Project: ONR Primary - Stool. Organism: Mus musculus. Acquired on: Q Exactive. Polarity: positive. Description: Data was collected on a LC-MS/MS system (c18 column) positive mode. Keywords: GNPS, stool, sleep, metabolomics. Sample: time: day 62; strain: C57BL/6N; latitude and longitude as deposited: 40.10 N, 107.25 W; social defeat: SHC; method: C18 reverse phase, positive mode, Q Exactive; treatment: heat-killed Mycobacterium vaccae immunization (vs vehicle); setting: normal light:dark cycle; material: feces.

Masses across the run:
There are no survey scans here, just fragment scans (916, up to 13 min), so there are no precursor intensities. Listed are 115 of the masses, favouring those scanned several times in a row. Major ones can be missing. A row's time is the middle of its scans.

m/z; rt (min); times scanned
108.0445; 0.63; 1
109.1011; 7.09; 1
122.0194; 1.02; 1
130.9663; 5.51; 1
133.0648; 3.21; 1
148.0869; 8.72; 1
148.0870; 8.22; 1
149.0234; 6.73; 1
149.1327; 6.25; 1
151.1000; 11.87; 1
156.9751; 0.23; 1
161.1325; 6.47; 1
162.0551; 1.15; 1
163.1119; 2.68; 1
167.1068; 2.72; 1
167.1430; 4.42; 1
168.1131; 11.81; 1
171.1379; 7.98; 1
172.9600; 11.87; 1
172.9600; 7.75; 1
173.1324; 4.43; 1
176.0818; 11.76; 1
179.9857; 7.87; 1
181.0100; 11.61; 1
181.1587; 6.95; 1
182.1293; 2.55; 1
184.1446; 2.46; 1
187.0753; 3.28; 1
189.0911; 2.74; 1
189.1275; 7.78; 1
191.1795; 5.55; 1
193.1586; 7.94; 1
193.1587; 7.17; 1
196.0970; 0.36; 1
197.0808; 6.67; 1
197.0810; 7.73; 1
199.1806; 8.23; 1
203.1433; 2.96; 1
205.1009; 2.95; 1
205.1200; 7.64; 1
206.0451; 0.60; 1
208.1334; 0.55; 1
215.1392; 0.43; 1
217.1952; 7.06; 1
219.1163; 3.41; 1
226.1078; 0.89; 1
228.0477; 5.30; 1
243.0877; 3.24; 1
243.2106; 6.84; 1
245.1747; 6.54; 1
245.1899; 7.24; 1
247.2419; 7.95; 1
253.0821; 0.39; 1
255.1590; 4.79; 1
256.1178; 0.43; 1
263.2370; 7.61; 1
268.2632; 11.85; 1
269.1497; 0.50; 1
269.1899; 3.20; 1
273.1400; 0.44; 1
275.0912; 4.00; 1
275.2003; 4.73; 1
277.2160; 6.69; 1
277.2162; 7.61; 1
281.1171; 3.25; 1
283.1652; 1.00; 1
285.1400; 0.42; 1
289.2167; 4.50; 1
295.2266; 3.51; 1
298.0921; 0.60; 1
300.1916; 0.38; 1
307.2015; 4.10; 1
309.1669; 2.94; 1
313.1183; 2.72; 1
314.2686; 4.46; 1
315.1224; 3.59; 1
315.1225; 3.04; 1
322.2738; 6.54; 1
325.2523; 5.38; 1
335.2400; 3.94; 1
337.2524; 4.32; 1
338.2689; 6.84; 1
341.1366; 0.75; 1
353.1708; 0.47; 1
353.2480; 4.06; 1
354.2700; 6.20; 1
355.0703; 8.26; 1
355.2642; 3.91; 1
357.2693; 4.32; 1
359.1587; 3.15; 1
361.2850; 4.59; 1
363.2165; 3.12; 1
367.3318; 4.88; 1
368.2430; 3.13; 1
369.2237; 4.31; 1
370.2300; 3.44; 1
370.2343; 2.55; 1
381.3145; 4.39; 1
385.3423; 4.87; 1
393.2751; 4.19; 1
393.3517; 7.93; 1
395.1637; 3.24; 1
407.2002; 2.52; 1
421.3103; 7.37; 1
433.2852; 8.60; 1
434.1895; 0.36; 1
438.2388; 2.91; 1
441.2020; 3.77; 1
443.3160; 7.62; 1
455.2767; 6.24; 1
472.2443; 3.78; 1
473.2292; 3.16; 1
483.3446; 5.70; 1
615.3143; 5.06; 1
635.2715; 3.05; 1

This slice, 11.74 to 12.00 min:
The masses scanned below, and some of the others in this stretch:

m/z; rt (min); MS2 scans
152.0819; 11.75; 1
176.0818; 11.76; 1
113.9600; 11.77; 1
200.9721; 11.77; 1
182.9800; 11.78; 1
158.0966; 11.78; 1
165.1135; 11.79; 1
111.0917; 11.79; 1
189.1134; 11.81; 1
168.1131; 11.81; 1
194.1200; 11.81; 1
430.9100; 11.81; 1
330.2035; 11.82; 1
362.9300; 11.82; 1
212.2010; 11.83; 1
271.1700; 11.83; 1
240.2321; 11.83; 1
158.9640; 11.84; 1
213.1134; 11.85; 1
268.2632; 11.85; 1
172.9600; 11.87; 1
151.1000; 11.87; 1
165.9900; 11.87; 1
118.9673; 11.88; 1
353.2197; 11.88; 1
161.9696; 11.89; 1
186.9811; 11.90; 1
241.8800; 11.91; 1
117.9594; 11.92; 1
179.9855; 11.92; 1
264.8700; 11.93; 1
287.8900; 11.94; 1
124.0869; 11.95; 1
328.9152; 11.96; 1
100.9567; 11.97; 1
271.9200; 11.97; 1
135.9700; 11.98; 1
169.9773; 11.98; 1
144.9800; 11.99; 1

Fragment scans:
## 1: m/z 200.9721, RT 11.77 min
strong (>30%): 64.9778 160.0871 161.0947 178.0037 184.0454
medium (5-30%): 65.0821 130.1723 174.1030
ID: Likely inorganic or metal-containing ion. This scan alone may not settle the call. Estimated probability 0.78.

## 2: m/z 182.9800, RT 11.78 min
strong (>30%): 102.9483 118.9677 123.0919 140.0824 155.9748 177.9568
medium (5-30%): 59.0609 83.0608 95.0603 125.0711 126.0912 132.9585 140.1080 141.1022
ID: Likely inorganic or metal-containing ion. This scan alone may not settle the call. Estimated probability 0.78.

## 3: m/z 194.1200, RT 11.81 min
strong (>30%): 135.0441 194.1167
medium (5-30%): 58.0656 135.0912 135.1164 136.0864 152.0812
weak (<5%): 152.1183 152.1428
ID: Tentative composition C11H16NO2+. Estimated probability 0.80.
Assigned peaks:
194.1167 = precursor
135.1164 = C10H15+ (loss of CHNO2)
135.0441 = C8H7O2+ (loss of C3H9N)
58.0656 = C3H8N+

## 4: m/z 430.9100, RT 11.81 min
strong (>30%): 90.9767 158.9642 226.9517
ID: Likely salt cluster ion. Estimated probability 0.80.

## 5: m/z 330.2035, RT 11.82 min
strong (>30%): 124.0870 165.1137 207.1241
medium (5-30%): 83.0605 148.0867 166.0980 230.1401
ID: Tentative composition C16H24N7O+. Another ion of the same compound would help confirm this. Estimated probability 0.56.
Assigned peaks:
230.1401 = C12H16N5+
207.1241 = C10H15N4O+
166.0980 = C8H12N3O+
165.1137 = C8H13N4+
148.0867 = C8H10N3+
124.0870 = C6H10N3+
83.0605 = C4H7N2+

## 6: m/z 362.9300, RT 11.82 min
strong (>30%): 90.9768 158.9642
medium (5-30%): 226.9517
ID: Likely salt cluster ion. Estimated probability 0.97.

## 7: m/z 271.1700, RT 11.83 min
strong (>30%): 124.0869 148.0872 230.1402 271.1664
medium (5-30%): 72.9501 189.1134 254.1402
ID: Fragments with one fitting formula: 124.0869 C6H10N3+. Formula: undetermined. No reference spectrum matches.

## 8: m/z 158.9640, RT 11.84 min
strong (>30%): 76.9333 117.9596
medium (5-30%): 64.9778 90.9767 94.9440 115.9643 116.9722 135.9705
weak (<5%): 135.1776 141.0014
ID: Likely salt cluster ion. Estimated probability 0.80.

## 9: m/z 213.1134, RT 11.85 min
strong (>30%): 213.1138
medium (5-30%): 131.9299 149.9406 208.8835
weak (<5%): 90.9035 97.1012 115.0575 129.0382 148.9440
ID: Likely inorganic or metal-containing ion. Estimated probability 0.80.

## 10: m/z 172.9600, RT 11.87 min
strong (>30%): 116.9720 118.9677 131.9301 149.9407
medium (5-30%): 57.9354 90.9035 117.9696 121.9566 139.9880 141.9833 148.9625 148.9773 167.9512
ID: Likely inorganic or metal-containing ion. Estimated probability 0.80.

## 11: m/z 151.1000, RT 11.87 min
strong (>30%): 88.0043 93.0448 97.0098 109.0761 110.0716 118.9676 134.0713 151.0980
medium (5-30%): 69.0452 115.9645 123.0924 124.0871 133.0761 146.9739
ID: Tentative composition C7H11N4+. Estimated probability 0.85.
Assigned peaks:
151.0980 = precursor
134.0713 = C7H8N3+ (loss of NH3)
124.0871 = C6H10N3+ (loss of HCN)
110.0716 = C5H8N3+ (loss of C2H3N)
109.0761 = C6H9N2+ (loss of CH2N2)
93.0448 = C5H5N2+ (loss of C2H6N2)
69.0452 = C3H5N2+ (loss of C4H6N2)

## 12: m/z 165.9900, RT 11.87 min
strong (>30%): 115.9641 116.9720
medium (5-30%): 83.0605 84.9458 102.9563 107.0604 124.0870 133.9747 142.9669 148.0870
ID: Likely inorganic or metal-containing ion. Estimated probability 0.80.

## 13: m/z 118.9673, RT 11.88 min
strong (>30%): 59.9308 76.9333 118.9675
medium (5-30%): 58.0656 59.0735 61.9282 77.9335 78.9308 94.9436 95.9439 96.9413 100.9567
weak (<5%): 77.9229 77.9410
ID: Likely inorganic or metal-containing ion. Estimated probability 0.80.

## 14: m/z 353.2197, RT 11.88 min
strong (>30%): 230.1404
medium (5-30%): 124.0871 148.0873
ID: Tentative composition C18H25N8+. Another ion of the same compound would help confirm this. Estimated probability 0.58.
Assigned peaks:
230.1404 = C12H16N5+
148.0873 = C8H10N3+
124.0871 = C6H10N3+

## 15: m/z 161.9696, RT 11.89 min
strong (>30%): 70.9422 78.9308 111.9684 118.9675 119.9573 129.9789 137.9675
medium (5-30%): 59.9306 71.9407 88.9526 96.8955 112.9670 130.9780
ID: Likely inorganic or metal-containing ion. Estimated probability 0.80.

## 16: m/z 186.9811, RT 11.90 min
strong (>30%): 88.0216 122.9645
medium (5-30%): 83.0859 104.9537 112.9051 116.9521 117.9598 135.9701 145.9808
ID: Likely inorganic or metal-containing ion. Estimated probability 0.80.

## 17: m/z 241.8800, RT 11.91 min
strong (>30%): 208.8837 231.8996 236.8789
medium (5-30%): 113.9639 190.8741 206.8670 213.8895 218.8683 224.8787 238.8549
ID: Likely inorganic or metal-containing ion. Estimated probability 0.80.

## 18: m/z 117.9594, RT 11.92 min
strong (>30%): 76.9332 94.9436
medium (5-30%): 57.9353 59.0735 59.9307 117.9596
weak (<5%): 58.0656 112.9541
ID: Likely inorganic or metal-containing ion. Estimated probability 0.80.

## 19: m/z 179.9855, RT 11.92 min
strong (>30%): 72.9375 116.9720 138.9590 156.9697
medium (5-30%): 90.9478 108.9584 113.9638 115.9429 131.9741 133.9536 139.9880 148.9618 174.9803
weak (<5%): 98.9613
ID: Likely iron adduct ion: FeC5H6N3O+. Estimated probability 0.94.

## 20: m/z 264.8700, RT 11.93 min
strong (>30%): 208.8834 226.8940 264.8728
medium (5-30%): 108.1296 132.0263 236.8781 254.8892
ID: Likely inorganic or metal-containing ion. Estimated probability 0.80.

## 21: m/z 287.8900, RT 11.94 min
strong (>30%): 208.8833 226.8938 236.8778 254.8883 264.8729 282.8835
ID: Likely inorganic or metal-containing ion. Estimated probability 0.80.

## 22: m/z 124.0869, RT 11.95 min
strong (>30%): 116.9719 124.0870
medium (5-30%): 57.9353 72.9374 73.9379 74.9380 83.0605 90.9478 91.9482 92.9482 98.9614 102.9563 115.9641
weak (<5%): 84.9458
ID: Likely formula C6H9N3 ([M+H]+, ion C6H10N3+). Much of the strong signal is not assigned to this ion.

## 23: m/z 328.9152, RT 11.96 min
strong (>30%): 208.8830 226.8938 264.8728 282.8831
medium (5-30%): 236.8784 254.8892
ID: Likely inorganic or metal-containing ion. Estimated probability 0.80.

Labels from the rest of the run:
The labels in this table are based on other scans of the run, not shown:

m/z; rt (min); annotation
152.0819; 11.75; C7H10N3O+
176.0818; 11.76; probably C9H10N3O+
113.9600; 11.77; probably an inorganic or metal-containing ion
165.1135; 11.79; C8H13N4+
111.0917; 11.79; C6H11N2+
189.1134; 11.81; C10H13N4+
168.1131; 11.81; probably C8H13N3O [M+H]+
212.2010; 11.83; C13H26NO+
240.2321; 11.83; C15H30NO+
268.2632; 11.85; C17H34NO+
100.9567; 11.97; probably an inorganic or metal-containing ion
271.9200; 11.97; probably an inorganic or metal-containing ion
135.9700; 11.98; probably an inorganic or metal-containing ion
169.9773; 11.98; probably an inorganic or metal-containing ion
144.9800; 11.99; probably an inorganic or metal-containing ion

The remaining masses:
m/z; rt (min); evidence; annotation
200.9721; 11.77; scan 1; probably an inorganic or metal-containing ion
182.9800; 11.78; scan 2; probably an inorganic or metal-containing ion
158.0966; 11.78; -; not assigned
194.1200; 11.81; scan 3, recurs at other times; tentatively C11H16NO2+ (perhaps background, or a peak's tail)
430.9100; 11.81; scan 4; probably a salt cluster ion
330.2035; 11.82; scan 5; tentatively C16H24N7O+
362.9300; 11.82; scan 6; probably a salt cluster ion
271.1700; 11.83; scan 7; not assigned
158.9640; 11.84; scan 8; probably a salt cluster ion
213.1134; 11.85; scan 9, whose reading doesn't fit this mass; not assigned
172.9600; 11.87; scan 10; probably an inorganic or metal-containing ion
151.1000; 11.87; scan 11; tentatively C7H11N4+
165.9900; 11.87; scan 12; probably an inorganic or metal-containing ion
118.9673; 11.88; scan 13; probably an inorganic or metal-containing ion
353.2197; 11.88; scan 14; tentatively C18H25N8+
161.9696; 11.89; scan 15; probably an inorganic or metal-containing ion
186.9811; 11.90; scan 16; probably an inorganic or metal-containing ion
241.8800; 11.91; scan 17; probably an inorganic or metal-containing ion
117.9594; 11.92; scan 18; probably an inorganic or metal-containing ion
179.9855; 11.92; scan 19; probably an iron adduct ion
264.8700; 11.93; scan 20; probably an inorganic or metal-containing ion
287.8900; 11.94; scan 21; probably an inorganic or metal-containing ion
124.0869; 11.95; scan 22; probably C6H9N3 [M+H]+ (the spectrum may be mixed)
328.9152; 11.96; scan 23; probably an inorganic or metal-containing ion